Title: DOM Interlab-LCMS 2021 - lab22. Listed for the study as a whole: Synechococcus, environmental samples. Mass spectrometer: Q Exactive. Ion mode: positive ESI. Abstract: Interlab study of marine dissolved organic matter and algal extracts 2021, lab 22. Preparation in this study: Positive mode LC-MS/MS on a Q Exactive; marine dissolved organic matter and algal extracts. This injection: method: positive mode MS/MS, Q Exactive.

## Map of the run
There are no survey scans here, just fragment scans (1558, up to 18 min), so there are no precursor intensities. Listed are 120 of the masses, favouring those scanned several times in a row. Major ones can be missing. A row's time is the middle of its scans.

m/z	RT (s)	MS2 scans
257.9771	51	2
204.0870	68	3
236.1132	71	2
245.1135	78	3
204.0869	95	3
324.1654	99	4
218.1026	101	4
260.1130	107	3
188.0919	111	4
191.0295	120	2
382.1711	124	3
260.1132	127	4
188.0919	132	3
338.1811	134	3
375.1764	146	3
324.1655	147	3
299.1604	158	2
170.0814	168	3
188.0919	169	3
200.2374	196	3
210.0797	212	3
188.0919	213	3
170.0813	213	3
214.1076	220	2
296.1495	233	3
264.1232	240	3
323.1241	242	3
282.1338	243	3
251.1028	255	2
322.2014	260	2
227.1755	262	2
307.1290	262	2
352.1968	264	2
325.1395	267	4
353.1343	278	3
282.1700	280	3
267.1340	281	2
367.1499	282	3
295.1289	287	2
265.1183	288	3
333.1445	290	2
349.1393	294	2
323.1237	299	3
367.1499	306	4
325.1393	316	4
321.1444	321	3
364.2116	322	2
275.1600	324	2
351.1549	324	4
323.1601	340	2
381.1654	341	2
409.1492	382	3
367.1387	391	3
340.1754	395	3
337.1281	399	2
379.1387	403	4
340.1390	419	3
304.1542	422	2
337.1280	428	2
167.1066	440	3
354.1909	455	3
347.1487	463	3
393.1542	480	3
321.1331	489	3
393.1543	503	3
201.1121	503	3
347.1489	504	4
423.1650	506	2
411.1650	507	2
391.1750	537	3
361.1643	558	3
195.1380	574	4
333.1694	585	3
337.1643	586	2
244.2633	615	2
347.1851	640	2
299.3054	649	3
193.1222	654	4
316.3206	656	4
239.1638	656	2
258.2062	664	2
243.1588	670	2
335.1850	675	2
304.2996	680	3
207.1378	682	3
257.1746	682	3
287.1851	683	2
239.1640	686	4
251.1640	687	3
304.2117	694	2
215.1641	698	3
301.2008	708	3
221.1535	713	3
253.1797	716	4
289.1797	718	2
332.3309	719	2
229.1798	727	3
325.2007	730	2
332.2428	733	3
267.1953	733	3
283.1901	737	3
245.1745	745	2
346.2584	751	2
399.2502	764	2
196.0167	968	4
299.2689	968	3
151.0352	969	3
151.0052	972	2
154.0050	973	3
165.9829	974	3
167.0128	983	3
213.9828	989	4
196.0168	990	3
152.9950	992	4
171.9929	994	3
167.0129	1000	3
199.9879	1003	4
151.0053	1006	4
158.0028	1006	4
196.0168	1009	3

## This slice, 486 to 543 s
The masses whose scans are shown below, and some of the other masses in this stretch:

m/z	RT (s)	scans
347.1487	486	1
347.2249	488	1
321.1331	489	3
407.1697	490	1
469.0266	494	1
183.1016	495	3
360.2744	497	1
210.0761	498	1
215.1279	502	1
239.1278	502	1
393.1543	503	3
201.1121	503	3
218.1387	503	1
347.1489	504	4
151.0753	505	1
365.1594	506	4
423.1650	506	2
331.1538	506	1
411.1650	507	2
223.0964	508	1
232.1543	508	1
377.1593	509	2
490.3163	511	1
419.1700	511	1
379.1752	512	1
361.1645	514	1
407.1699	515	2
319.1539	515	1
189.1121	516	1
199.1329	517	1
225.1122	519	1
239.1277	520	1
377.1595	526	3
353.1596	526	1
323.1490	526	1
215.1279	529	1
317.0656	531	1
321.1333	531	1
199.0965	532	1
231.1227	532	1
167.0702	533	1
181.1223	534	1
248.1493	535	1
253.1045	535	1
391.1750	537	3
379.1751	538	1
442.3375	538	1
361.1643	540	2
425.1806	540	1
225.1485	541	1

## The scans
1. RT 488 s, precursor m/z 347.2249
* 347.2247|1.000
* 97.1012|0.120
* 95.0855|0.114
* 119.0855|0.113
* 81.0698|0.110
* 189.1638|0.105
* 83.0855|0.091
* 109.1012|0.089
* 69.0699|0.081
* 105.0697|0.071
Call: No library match. Tentative formulas, best first: C18H35O4S+ 0.51. Top candidate: [M+H]+ of C18H34O4S. Under C18H35O4S+: peaks explained: 189.1638 C14H21+, 119.0855 C9H11+, 109.1012 C8H13+, 105.0697 C8H9+, 97.1012 C7H13+, 95.0855 C7H11+, 83.0855 C6H11+, 81.0698 C6H9+, 69.0699 C5H9+.

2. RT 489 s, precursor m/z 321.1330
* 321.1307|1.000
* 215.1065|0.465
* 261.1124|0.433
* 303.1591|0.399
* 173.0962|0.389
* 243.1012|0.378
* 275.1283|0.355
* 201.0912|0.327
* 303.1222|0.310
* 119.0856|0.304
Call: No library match. Formula: undetermined. Neutral losses: H2O to 303.1222, CH2O2 to 275.1283, C2H4O2 to 261.1124. Small ions: 119.0856 C9H11+.

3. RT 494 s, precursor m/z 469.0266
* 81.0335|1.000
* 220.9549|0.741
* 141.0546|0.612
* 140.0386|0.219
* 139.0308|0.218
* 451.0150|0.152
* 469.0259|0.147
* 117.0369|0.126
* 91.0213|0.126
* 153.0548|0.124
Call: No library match. Formula: undetermined. Small ions: 153.0548 C8H9O3+, 141.0546 C7H9O3+, 81.0335 C5H5O+.

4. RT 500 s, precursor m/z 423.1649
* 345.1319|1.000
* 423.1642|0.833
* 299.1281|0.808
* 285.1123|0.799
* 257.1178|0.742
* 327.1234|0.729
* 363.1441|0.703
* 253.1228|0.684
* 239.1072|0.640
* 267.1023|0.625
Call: The ion is C21H27O9+. Confidence 1.00.
Peak formulas, by exact mass:
- 423.1642: C21H27O9+ (precursor)
- 363.1441: C19H23O7+ (C2H4O2 lost)
- 327.1234: C19H19O5+
- 299.1281: C18H19O4+ (C3H8O5 lost)
- 285.1123: C17H17O4+ (C4H10O5 lost)
- 257.1178: C16H17O3+ (C5H10O6 lost)
- 253.1228: C17H17O2+ (C4H10O7 lost)
- 239.1072: C16H15O2+ (C5H12O7 lost)

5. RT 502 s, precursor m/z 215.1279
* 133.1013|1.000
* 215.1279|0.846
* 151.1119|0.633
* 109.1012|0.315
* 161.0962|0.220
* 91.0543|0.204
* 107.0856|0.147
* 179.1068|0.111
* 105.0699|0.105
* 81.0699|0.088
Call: Tentatively the lipid FA 11:2;O2 (C11H18O4, [M+H]+). Confidence 0.61.
Peak formulas, by exact mass:
- 215.1279: C11H19O4+ (precursor)
- 179.1068: C11H15O2+ (2 H2O lost)
- 161.0962: C11H13O+ (3 H2O lost)
- 151.1119: C10H15O+ (CH2O2 + H2O lost)
- 133.1013: C10H13+
- 109.1012: C8H13+ (C3H6O4 lost)
- 107.0856: C8H11+ (C3H8O4 lost)
- 105.0699: C8H9+
- 91.0543: C7H7+
- 81.0699: C6H9+ (C5H10O4 lost)

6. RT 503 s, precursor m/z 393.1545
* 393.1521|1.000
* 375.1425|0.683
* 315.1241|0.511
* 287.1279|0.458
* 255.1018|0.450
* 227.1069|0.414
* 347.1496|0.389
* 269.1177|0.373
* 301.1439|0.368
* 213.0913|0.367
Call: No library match. Formula: undetermined. Neutral losses: CH2O2 to 347.1496, C6H12O6 to 213.0913.

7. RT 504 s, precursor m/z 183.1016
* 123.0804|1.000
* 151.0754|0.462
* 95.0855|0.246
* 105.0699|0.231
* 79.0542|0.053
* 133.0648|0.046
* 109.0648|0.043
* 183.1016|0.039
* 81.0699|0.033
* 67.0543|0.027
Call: The ion is C10H15O3+. Confidence 1.00.
Peak formulas, by exact mass:
- 183.1016: C10H15O3+ (precursor)
- 151.0754: C9H11O2+ (CH4O lost)
- 133.0648: C9H9O+
- 123.0804: C8H11O+ (C2H4O2 lost)
- 109.0648: C7H9O+ (C3H6O2 lost)
- 105.0699: C8H9+ (C2H6O3 lost)
- 95.0855: C7H11+ (C3H4O3 lost)
- 79.0542: C6H7+ (C4H8O3 lost)

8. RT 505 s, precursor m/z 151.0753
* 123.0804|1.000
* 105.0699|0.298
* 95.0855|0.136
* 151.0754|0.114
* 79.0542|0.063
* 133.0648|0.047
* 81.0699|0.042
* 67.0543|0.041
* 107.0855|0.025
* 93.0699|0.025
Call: The ion is C9H11O2+. Confidence 1.00.
Peak formulas, by exact mass:
- 151.0754: C9H11O2+ (precursor)
- 133.0648: C9H9O+ (H2O lost)
- 123.0804: C8H11O+ (CO lost)
- 105.0699: C8H9+ (CH2O2 lost)
- 95.0855: C7H11+ (C2O2 lost)
- 81.0699: C6H9+ (C3H2O2 lost)
- 79.0542: C6H7+ (C3H4O2 lost)
- 67.0543: C5H7+ (C4H4O2 lost)

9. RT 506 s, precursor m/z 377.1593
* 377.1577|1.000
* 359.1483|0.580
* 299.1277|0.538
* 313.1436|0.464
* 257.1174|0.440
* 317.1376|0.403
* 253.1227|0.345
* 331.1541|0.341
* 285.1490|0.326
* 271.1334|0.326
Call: The ion is C20H25O7+. Confidence 1.00.
Peak formulas, by exact mass:
- 377.1577: C20H25O7+ (precursor)
- 359.1483: C20H23O6+ (H2O lost)
- 331.1541: C19H23O5+ (CH2O2 lost)
- 317.1376: C18H21O5+ (C2H4O2 lost)
- 313.1436: C19H21O4+ (CH2O2 + H2O lost)
- 299.1277: C18H19O4+ (C2H6O3 lost)
- 285.1490: C18H21O3+ (C2H4O4 lost)
- 271.1334: C17H19O3+ (C3H6O4 lost)
- 257.1174: C16H17O3+ (C4H8O4 lost)
- 253.1227: C17H17O2+ (C3H8O5 lost)

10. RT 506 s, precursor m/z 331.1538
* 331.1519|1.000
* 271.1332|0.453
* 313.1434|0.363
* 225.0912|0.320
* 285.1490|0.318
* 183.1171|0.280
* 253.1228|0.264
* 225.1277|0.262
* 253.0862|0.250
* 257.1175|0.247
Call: The ion is C19H23O5+. Confidence 1.00.
Peak formulas, by exact mass:
- 331.1519: C19H23O5+ (precursor)
- 313.1434: C19H21O4+ (H2O lost)
- 285.1490: C18H21O3+ (CH2O2 lost)
- 271.1332: C17H19O3+ (C2H4O2 lost)
- 257.1175: C16H17O3+ (C3H6O2 lost)
- 253.1228: C17H17O2+ (C2H6O3 lost)
- 253.0862: C16H13O3+
- 225.1277: C16H17O+ (C3H6O4 lost)
- 225.0912: C15H13O2+ (C4H10O3 lost)
- 183.1171: C14H15+ (C5H8O5 lost)

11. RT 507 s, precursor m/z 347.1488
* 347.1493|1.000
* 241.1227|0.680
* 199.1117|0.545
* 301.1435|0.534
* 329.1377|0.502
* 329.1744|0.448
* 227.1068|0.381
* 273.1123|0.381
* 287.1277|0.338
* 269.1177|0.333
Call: The ion is C19H23O6+. Possibly formed in the source. Confidence 1.00.
Peak formulas, by exact mass:
- 347.1493: C19H23O6+ (precursor)
- 329.1377: C19H21O5+ (H2O lost)
- 301.1435: C18H21O4+ (CH2O2 lost)
- 287.1277: C17H19O4+ (C2H4O2 lost)
- 273.1123: C16H17O4+ (C3H6O2 lost)
- 269.1177: C17H17O3+ (C2H6O3 lost)
- 241.1227: C16H17O2+ (C3H6O4 lost)
- 227.1068: C15H15O2+ (C4H8O4 lost)
- 199.1117: C14H15O+ (C5H8O5 lost)

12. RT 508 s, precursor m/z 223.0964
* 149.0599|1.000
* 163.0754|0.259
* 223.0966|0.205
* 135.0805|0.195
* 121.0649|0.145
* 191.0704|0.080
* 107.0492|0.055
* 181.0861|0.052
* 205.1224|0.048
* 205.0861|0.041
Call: The ion is C12H15O4+. Confidence 1.00.
Peak formulas, by exact mass:
- 223.0966: C12H15O4+ (precursor)
- 205.0861: C12H13O3+ (H2O lost)
- 191.0704: C11H11O3+ (CH4O lost)
- 181.0861: C10H13O3+ (C2H2O lost)
- 163.0754: C10H11O2+ (C2H4O2 lost)
- 149.0599: C9H9O2+ (C3H6O2 lost)
- 135.0805: C9H11O+ (C3H4O3 lost)
- 121.0649: C8H9O+ (C4H6O3 lost)
- 107.0492: C7H7O+ (C5H8O3 lost)

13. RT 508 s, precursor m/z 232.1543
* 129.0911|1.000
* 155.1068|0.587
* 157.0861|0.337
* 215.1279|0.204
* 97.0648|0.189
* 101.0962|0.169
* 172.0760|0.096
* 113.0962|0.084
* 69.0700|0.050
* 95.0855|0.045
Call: The ion is C11H22NO4+. Confidence 1.00.
Peak formulas, by exact mass:
- 215.1279: C11H19O4+ (NH3 lost)
- 157.0861: C8H13O3+ (C3H9NO lost)
- 155.1068: C9H15O2+ (C2H7NO2 lost)
- 129.0911: C7H13O2+ (C4H9NO2 lost)
- 113.0962: C7H13O+ (C4H9NO3 lost)
- 101.0962: C6H13O+ (C5H9NO3 lost)
- 97.0648: C6H9O+ (C5H13NO3 lost)
- 95.0855: C7H11+ (C4H11NO4 lost)
- 69.0700: C5H9+ (C6H13NO4 lost)

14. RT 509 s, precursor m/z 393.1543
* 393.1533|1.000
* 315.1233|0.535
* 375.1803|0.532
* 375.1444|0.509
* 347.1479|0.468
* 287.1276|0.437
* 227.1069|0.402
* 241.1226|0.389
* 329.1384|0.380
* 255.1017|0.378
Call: Ion C20H25O8+, likely [M+H]+ of C20H24O8; structure open. Confidence 0.72.
Peak formulas, by exact mass:
- 393.1533: C20H25O8+ (precursor)
- 375.1444: C20H23O7+ (H2O lost)
- 347.1479: C19H23O6+ (CH2O2 lost)
- 329.1384: C19H21O5+ (CH2O2 + H2O lost)
- 315.1233: C18H19O5+ (C2H6O3 lost)
- 287.1276: C17H19O4+ (C3H6O4 lost)
- 255.1017: C16H15O3+ (C4H10O5 lost)
- 241.1226: C16H17O2+ (C4H8O6 lost)
- 227.1069: C15H15O2+ (C5H10O6 lost)
Ranked candidates for C20H24O8 [M+H]+:
- CC1C(=O)OC2CC34C5CC(C(C)(C)C)C36C(OC(=O)C6O)OC4(C(=O)O5)C21: 7%
- CC1C(=O)OC2CC34C5CC(C(C)(C)C)C36CC(=O)OC6OC4(C(=O)O5)C21O: 7%
- CC1C(C)C23C(OC(=O)C2O)OC24C(=O)OC1C32C(C)C1OC(=O)C(C)C14C: 6%
- CC1=CC(=O)C(O)C2(C)C1CC1OC(=O)C(C)C(CC(=O)O)C13COC(=O)C23: 6%
- CC1C(=O)OC2C1C13OC4OC(=O)CC45C(C(C)(C)C)CC(OC1=O)C35C2O: 5%
- something else: 69%

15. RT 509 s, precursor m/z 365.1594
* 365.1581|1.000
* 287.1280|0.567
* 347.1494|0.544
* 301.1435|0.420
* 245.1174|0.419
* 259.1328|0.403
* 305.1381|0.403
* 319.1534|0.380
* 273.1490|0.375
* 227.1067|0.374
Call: Ion C19H25O7+, likely [M+H]+ of C19H24O7; structure open. Confidence 0.94.
Peak formulas, by exact mass:
- 365.1581: C19H25O7+ (precursor)
- 347.1494: C19H23O6+ (H2O lost)
- 319.1534: C18H23O5+ (CH2O2 lost)
- 305.1381: C17H21O5+ (C2H4O2 lost)
- 301.1435: C18H21O4+ (CH2O2 + H2O lost)
- 287.1280: C17H19O4+ (C2H6O3 lost)
- 273.1490: C17H21O3+ (C2H4O4 lost)
- 259.1328: C16H19O3+ (C3H6O4 lost)
- 245.1174: C15H17O3+ (C4H8O4 lost)
- 227.1067: C15H15O2+ (C4H10O5 lost)

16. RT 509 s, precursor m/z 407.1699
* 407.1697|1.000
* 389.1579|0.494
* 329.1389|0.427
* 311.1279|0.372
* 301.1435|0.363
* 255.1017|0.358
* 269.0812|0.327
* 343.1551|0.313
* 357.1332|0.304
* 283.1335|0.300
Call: Ion C21H27O8+, likely [M+H]+ of C21H26O8; structure open. Confidence 0.87.
Peak formulas, by exact mass:
- 407.1697: C21H27O8+ (precursor)
- 357.1332: C20H21O6+
- 343.1551: C20H23O5+ (CH2O2 + H2O lost)
- 329.1389: C19H21O5+ (C2H6O3 lost)
- 311.1279: C19H19O4+
- 301.1435: C18H21O4+ (C3H6O4 lost)
- 283.1335: C18H19O3+ (C3H8O5 lost)
- 255.1017: C16H15O3+ (C5H12O5 lost)
Ranked candidates for C21H26O8 [M+H]+:
- Ailantinol A, COC(=O)C(C)C1CC(=O)OC2CC3C(C)=CC(=O)C(O)C3(C)C3C(=O)OCC213: 21%
- COC(=O)CC1C(C)C(=O)OC2CC3C(C)=CC(=O)C(O)C3(C)C3C(=O)OCC213: 4%
- something else: 75%

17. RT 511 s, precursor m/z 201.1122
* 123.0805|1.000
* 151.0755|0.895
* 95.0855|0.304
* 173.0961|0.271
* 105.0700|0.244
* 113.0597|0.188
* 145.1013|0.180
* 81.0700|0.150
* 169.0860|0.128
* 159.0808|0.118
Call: Ion C10H17O4+, likely [M+H]+ of C10H16O4; structure open. Confidence 0.85.
Peak formulas, by exact mass:
- 169.0860: C9H13O3+ (CH4O lost)
- 151.0755: C9H11O2+
- 123.0805: C8H11O+ (C2H6O3 lost)
- 113.0597: C6H9O2+ (C4H8O2 lost)
- 105.0700: C8H9+
- 95.0855: C7H11+ (C3H6O4 lost)
- 81.0700: C6H9+ (C4H8O4 lost)

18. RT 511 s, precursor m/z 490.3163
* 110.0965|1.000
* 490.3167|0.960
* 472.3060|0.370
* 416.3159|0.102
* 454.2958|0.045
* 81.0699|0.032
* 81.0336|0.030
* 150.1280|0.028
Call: The ion is C28H44NO6+. Confidence 1.00.
Peak formulas, by exact mass:
- 490.3167: C28H44NO6+ (precursor)
- 472.3060: C28H42NO5+ (H2O lost)
- 454.2958: C28H40NO4+ (2 H2O lost)
- 416.3159: C26H42NO3+ (C2H2O3 lost)
- 110.0965: C7H12N+

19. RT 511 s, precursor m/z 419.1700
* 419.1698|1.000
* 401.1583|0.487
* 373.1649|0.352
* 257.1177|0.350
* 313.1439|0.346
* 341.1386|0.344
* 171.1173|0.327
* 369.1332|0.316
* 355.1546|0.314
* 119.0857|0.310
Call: The ion is C22H27O8+. Confidence 0.99.
Peak formulas, by exact mass:
- 419.1698: C22H27O8+ (precursor)
- 401.1583: C22H25O7+ (H2O lost)
- 373.1649: C21H25O6+ (CH2O2 lost)
- 369.1332: C21H21O6+
- 355.1546: C21H23O5+ (CH2O2 + H2O lost)
- 341.1386: C20H21O5+ (C2H6O3 lost)
- 313.1439: C19H21O4+ (C3H6O4 lost)
- 257.1177: C16H17O3+ (C6H10O5 lost)
- 171.1173: C13H15+
- 119.0857: C9H11+

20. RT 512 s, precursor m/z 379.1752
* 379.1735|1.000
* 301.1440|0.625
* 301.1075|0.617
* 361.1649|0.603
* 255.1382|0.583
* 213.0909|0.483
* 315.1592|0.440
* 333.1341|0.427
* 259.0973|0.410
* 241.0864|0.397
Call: Ion C20H27O7+, likely [M+H]+ of C20H26O7; structure open. Confidence 0.91.
Peak formulas, by exact mass:
- 379.1735: C20H27O7+ (precursor)
- 361.1649: C20H25O6+ (H2O lost)
- 333.1341: C18H21O6+ (C2H6O lost)
- 315.1592: C19H23O4+ (CH2O2 + H2O lost)
- 301.1440: C18H21O4+ (C2H6O3 lost)
- 301.1075: C17H17O5+
- 259.0973: C15H15O4+ (C5H12O3 lost)
- 255.1382: C17H19O2+ (C3H8O5 lost)
- 213.0909: C14H13O2+ (C6H14O5 lost)

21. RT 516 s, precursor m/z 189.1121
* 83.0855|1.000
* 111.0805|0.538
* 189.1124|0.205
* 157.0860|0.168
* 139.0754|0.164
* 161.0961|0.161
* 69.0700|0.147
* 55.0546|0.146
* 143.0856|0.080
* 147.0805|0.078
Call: Ion C9H17O4+, likely [M+H]+ of C9H16O4; structure open. Confidence 0.98.
Peak formulas, by exact mass:
- 189.1124: C9H17O4+ (precursor)
- 157.0860: C8H13O3+ (CH4O lost)
- 139.0754: C8H11O2+
- 111.0805: C7H11O+ (C2H6O3 lost)
- 83.0855: C6H11+ (C3H6O4 lost)
- 69.0700: C5H9+ (C4H8O4 lost)
- 55.0546: C4H7+ (C5H10O4 lost)
Ranked candidates for C9H16O4 [M+H]+:
- Suberic acid monomethyl ester, COC(=O)CCCCCCC(=O)O: 8%
- Azelaic acid, O=C(O)CCCCCCCC(=O)O: 4%
- something else: 88%

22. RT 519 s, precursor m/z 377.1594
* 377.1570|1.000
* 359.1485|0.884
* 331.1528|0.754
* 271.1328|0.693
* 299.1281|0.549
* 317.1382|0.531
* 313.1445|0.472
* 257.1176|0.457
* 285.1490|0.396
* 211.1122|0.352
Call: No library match. Formula: undetermined. Neutral losses: H2O to 359.1485, C2H4O2 to 317.1382, CH2O2 + H2O to 313.1445.

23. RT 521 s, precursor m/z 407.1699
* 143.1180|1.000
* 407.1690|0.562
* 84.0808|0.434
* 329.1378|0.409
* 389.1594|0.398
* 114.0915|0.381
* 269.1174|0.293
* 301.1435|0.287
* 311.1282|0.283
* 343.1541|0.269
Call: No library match. Formula: undetermined. Neutral losses: H2O to 389.1594, CH2O2 + H2O to 343.1541. Small ions: 143.1180 C7H15N2O+, 114.0915 C6H12NO+, 84.0808 C5H10N+. Commonly read as 84.0808 (lysine or pipecolate immonium), though other structures fit.

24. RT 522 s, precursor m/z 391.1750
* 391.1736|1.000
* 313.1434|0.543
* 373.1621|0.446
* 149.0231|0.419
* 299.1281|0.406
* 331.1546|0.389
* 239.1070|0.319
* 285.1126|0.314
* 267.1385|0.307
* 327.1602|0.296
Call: Ion C21H27O7+, likely [M+H]+ of C21H26O7; structure open. Confidence 0.87.
Peak formulas, by exact mass:
- 391.1736: C21H27O7+ (precursor)
- 331.1546: C19H23O5+ (C2H4O2 lost)
- 327.1602: C20H23O4+ (CH2O2 + H2O lost)
- 313.1434: C19H21O4+ (C2H6O3 lost)
- 299.1281: C18H19O4+ (C3H8O3 lost)
- 285.1126: C17H17O4+ (C4H10O3 lost)
- 267.1385: C18H19O2+ (C3H8O5 lost)
- 239.1070: C16H15O2+ (C5H12O5 lost)
- 149.0231: C8H5O3+

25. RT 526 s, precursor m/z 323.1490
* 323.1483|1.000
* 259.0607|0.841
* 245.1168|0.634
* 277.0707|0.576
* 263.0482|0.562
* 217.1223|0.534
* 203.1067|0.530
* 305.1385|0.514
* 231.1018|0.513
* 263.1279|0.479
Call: Ion C17H23O6+, likely [M+H]+ of C17H22O6; structure open. Confidence 0.84.
Peak formulas, by exact mass:
- 323.1483: C17H23O6+ (precursor)
- 305.1385: C17H21O5+ (H2O lost)
- 263.1279: C15H19O4+ (C2H4O2 lost)
- 245.1168: C15H17O3+ (C2H6O3 lost)
- 231.1018: C14H15O3+ (C3H8O3 lost)
- 217.1223: C14H17O2+ (C3H6O4 lost)
- 203.1067: C13H15O2+ (C4H8O4 lost)

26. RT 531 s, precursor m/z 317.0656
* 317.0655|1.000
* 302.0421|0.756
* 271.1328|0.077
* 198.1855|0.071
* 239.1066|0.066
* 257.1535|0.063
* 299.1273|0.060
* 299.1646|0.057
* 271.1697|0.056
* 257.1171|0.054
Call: The ion is C16H13O7+. Confidence 0.94.
Peak formulas, by exact mass:
- 317.0655: C16H13O7+ (precursor)
- 302.0421: C15H10O7+•

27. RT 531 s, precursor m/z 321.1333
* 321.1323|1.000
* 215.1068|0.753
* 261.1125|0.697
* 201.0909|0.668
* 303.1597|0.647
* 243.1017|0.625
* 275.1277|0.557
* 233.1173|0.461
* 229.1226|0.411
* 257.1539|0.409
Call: The ion is C17H21O6+. Confidence 1.00.
Peak formulas, by exact mass:
- 321.1323: C17H21O6+ (precursor)
- 275.1277: C16H19O4+ (CH2O2 lost)
- 261.1125: C15H17O4+ (C2H4O2 lost)
- 243.1017: C15H15O3+ (C2H6O3 lost)
- 233.1173: C14H17O3+ (C3H4O3 lost)
- 229.1226: C15H17O2+ (C2H4O4 lost)
- 215.1068: C14H15O2+ (C3H6O4 lost)
- 201.0909: C13H13O2+ (C4H8O4 lost)

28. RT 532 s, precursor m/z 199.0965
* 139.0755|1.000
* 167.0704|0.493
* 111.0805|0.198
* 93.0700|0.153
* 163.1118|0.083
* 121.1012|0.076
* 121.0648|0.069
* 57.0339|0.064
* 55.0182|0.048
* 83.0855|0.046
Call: Ion C10H15O4+, likely [M+H]+ of C10H14O4; structure open. Confidence 0.89.
Peak formulas, by exact mass:
- 167.0704: C9H11O3+ (CH4O lost)
- 139.0755: C8H11O2+ (C2H4O2 lost)
- 121.1012: C9H13+ (CH2O4 lost)
- 121.0648: C8H9O+ (C2H6O3 lost)
- 111.0805: C7H11O+ (C3H4O3 lost)
- 93.0700: C7H9+ (C3H6O4 lost)
- 83.0855: C6H11+ (C4H4O4 lost)
- 57.0339: C3H5O+ (C7H10O3 lost)
- 55.0182: C3H3O+ (C7H12O3 lost)

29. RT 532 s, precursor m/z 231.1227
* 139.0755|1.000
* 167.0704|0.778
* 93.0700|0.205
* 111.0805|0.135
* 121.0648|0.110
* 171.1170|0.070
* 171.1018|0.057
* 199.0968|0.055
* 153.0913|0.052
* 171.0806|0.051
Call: Ion C11H19O5+, likely [M+H]+ of C11H18O5; structure open. Confidence 0.97.
Peak formulas, by exact mass:
- 199.0968: C10H15O4+ (CH4O lost)
- 171.1018: C9H15O3+ (C2H4O2 lost)
- 167.0704: C9H11O3+
- 153.0913: C9H13O2+ (C2H6O3 lost)
- 139.0755: C8H11O2+ (C3H8O3 lost)
- 121.0648: C8H9O+
- 111.0805: C7H11O+ (C4H8O4 lost)
- 93.0700: C7H9+ (C4H10O5 lost)
Ranked candidates for C11H18O5 [M+H]+:
- dimethyl 4-oxononanedioate, COC(=O)CCCCC(=O)CCC(=O)OC: 18%
- something else: 82%

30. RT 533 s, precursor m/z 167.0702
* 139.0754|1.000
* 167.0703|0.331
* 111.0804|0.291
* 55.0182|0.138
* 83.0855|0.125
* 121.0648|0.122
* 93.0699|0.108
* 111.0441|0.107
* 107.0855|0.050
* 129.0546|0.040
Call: The ion is C9H11O3+. Confidence 1.00.
Peak formulas, by exact mass:
- 167.0703: C9H11O3+ (precursor)
- 139.0754: C8H11O2+ (CO lost)
- 129.0546: C6H9O3+ (C3H2 lost)
- 121.0648: C8H9O+ (CH2O2 lost)
- 111.0804: C7H11O+ (C2O2 lost)
- 111.0441: C6H7O2+ (C3H4O lost)
- 93.0699: C7H9+ (C2H2O3 lost)
- 83.0855: C6H11+ (C3O3 lost)
- 55.0182: C3H3O+ (C6H8O2 lost)

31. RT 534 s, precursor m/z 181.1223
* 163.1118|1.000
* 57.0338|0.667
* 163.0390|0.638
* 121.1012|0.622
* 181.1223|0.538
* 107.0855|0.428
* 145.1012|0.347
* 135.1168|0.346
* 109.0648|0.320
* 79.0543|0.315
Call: Ion C11H17O2+, likely [M+H]+ of C11H16O2; structure open. Confidence 0.89.
Peak formulas, by exact mass:
- 181.1223: C11H17O2+ (precursor)
- 163.1118: C11H15O+ (H2O lost)
- 145.1012: C11H13+ (2 H2O lost)
- 135.1168: C10H15+ (CH2O2 lost)
- 121.1012: C9H13+ (C2H4O2 lost)
- 109.0648: C7H9O+ (C4H8O lost)
- 107.0855: C8H11+ (C3H6O2 lost)
- 79.0543: C6H7+ (C5H10O2 lost)
- 57.0338: C3H5O+ (C8H12O lost)

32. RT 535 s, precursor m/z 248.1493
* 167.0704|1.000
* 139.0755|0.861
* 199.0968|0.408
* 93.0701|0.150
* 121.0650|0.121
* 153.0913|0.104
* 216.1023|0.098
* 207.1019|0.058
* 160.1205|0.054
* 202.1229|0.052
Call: Elutes with scan 29, and together they fit one molecule, C11H18O5, as [M+H]+ there and [M+NH4]+ here. That would make the ion C11H22NO5+.
Peak formulas, by exact mass:
- 199.0968: C10H15O4+
- 167.0704: C9H11O3+
- 153.0913: C9H13O2+
- 139.0755: C8H11O2+
- 121.0650: C8H9O+
- 93.0701: C7H9+

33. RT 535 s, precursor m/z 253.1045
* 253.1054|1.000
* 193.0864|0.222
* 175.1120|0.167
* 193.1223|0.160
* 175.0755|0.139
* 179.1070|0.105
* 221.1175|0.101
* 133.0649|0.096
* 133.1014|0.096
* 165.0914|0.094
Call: Comes out with scan 29, and the two masses fit one molecule, C11H18O5, as [M+H]+ there and [M+Na]+ here. The ion is then C11H18NaO5+.
Peak formulas, by exact mass:
- 253.1054: C11H18NaO5+ (precursor)
- 193.0864: C11H13O3+
- 179.1070: C11H15O2+
- 175.0755: C11H11O2+
- 165.0914: C10H13O2+
- 133.1014: C10H13+
- 133.0649: C9H9O+

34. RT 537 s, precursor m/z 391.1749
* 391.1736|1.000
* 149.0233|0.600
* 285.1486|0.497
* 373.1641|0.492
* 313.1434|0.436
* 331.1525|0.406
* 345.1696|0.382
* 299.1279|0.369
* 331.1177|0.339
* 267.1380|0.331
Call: Ion C21H27O7+, likely [M+H]+ of C21H26O7; structure open. Confidence 0.92.
Peak formulas, by exact mass:
- 391.1736: C21H27O7+ (precursor)
- 373.1641: C21H25O6+ (H2O lost)
- 345.1696: C20H25O5+ (CH2O2 lost)
- 331.1177: C18H19O6+ (C3H8O lost)
- 313.1434: C19H21O4+ (C2H6O3 lost)
- 299.1279: C18H19O4+ (C3H8O3 lost)
- 285.1486: C18H21O3+ (C3H6O4 lost)
- 267.1380: C18H19O2+ (C3H8O5 lost)
- 149.0233: C8H5O3+

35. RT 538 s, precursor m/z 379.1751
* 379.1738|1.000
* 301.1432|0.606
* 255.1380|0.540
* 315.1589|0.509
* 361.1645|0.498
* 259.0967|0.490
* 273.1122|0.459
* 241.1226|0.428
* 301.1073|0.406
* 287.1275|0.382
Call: Ion C20H27O7+, likely [M+H]+ of C20H26O7; structure open. Confidence 0.91.
Peak formulas, by exact mass:
- 379.1738: C20H27O7+ (precursor)
- 361.1645: C20H25O6+ (H2O lost)
- 315.1589: C19H23O4+ (CH2O2 + H2O lost)
- 301.1432: C18H21O4+ (C2H6O3 lost)
- 301.1073: C17H17O5+
- 287.1275: C17H19O4+ (C3H8O3 lost)
- 273.1122: C16H17O4+ (C4H10O3 lost)
- 259.0967: C15H15O4+ (C5H12O3 lost)
- 255.1380: C17H19O2+ (C3H8O5 lost)
- 241.1226: C16H17O2+ (C4H10O5 lost)

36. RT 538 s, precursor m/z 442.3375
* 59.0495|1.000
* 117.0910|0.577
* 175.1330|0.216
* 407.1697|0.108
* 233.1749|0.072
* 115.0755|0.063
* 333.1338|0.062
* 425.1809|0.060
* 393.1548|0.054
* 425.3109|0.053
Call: Likely PPG (7), CC(O)COC(C)COC(C)COC(C)COC(C)COC(C)COC(C)CO (C21H44O8, [M+NH4]+). Confidence 0.82. Likely class: Organooxygen compounds.
Peak formulas, by exact mass:
- 425.3109: C21H45O8+ (NH3 lost)
- 233.1749: C12H25O4+
- 175.1330: C9H19O3+
- 117.0910: C6H13O2+
- 115.0755: C6H11O2+
- 59.0495: C3H7O+
Ranked candidates for C21H44O8 [M+NH4]+:
- PPG (7), CC(O)COC(C)COC(C)COC(C)COC(C)COC(C)COC(C)CO: 82%
- CC(O)COCC(C)OCC(C)OCC(C)OCC(C)OCC(C)OCC(C)O: 3%
- something else: 15%

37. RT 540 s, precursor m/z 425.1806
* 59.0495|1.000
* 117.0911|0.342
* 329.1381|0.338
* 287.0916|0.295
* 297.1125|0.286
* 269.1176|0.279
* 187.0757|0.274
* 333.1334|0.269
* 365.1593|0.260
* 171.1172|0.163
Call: Ion C21H29O9+, likely [M+H]+ of C21H28O9; structure open. Confidence 0.97.
Peak formulas, by exact mass:
- 365.1593: C19H25O7+ (C2H4O2 lost)
- 333.1334: C18H21O6+ (C3H8O3 lost)
- 329.1381: C19H21O5+
- 297.1125: C18H17O4+
- 187.0757: C12H11O2+
- 171.1172: C13H15+
- 117.0911: C6H13O2+
- 59.0495: C3H7O+
Ranked candidates for C21H28O9 [M+H]+:
- COC(C)C1(O)CC2(OC1=O)C1OC1C13OC(C)(C)C4C(OC(=O)C41)C(OC)C23C (in silico): 13%
- COC(C)C1(O)CC2(OC1=O)C1OC1C1C3C(=O)OC(C(OC)C12C)C31OC1(C)C (in silico): 3%
- something else: 84%

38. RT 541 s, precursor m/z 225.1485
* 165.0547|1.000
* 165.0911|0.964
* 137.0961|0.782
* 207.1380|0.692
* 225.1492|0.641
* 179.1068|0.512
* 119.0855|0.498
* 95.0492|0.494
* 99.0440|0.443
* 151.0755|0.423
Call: Ion C13H21O3+, likely [M+H]+ of C13H20O3; structure open. Confidence 0.92.
Peak formulas, by exact mass:
- 225.1492: C13H21O3+ (precursor)
- 207.1380: C13H19O2+ (H2O lost)
- 179.1068: C11H15O2+ (C2H6O lost)
- 165.0911: C10H13O2+ (C3H8O lost)
- 151.0755: C9H11O2+ (C4H10O lost)
- 137.0961: C9H13O+ (C4H8O2 lost)
- 119.0855: C9H11+ (C4H10O3 lost)
- 99.0440: C5H7O2+ (C8H14O lost)
- 95.0492: C6H7O+ (C7H14O2 lost)
Ranked candidates for C13H20O3 [M+H]+:
- Methyl jasmonate, CCC=CCC1C(=O)CCC1CC(=O)OC: 16%
- something else: 84%

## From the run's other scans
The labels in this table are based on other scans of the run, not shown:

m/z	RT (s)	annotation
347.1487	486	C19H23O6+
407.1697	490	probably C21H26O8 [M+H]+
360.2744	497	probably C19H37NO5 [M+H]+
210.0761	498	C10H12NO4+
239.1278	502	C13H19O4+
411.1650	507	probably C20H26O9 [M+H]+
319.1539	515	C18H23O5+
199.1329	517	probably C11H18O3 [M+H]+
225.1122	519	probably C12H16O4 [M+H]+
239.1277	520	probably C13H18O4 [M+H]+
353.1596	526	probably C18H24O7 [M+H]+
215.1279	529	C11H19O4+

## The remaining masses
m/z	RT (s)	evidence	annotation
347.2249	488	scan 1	unknown
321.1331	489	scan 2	unknown
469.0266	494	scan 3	unknown
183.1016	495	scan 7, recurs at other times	C10H15O3+ (perhaps background, or a peak's tail)
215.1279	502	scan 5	tentatively FA 11:2;O2, C11H18O4 [M+H]+
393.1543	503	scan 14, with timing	probably [M+H-H2O]+ of the molecule that gives 411.1650 (C20H26O9)
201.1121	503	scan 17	probably C10H16O4 [M+H]+
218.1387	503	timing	probably [M+NH4]+ of the molecule that gives 201.1121 (C10H16O4)
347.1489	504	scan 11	C19H23O6+
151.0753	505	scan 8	C9H11O2+
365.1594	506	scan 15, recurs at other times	probably C19H24O7 [M+H]+ (perhaps background, or a peak's tail)
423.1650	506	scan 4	C21H27O9+
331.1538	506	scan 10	C19H23O5+
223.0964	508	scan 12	C12H15O4+
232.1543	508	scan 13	C11H22NO4+
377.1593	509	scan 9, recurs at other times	C20H25O7+ (perhaps background, or a peak's tail)
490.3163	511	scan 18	C28H44NO6+
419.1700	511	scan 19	C22H27O8+
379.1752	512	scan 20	probably C20H26O7 [M+H]+
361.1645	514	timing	probably [M+H-H2O]+ of the molecule that gives 379.1752 (C20H26O7)
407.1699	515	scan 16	probably C21H26O8 [M+H]+
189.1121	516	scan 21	probably C9H16O4 [M+H]+
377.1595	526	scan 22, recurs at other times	unknown (perhaps background, or a peak's tail)
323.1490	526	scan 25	probably C17H22O6 [M+H]+
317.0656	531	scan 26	C16H13O7+
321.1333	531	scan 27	C17H21O6+
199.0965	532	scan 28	probably C10H14O4 [M+H]+
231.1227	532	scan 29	probably C11H18O5 [M+H]+
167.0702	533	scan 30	C9H11O3+
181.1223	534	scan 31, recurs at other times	probably C11H16O2 [M+H]+ (perhaps background, or a peak's tail)
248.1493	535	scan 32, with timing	probably [M+NH4]+ of the molecule that gives 231.1227 (C11H18O5)
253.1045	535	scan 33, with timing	probably [M+Na]+ of the molecule that gives 231.1227 (C11H18O5)
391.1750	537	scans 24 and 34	probably C21H26O7 [M+H]+
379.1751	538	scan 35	probably C20H26O7 [M+H]+
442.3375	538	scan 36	likely PPG (7), C21H44O8 [M+NH4]+, usually a lab contaminant
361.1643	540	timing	probably [M+H-H2O]+ of the molecule that gives 379.1751 (C20H26O7)
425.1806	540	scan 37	probably C21H28O9 [M+H]+
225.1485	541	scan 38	probably C13H20O3 [M+H]+

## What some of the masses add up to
- At 503 s, 2 masses probably come from one molecule, C10H16O4: 201.1121 [M+H]+ and 218.1387 [M+NH4]+.
- At 507 s, 2 masses probably come from one molecule, C20H26O9: 411.1650 [M+H]+ and 393.1543 [M+H-H2O]+.
- At 512 s, 2 masses probably come from one molecule, C20H26O7: 379.1752 [M+H]+ and 361.1645 [M+H-H2O]+.
- At 532 s, 3 masses probably come from one molecule, C11H18O5: 231.1227 [M+H]+, 253.1045 [M+Na]+ and 248.1493 [M+NH4]+.
- At 538 s, 2 masses probably come from one molecule, C20H26O7: 379.1751 [M+H]+ and 361.1643 [M+H-H2O]+.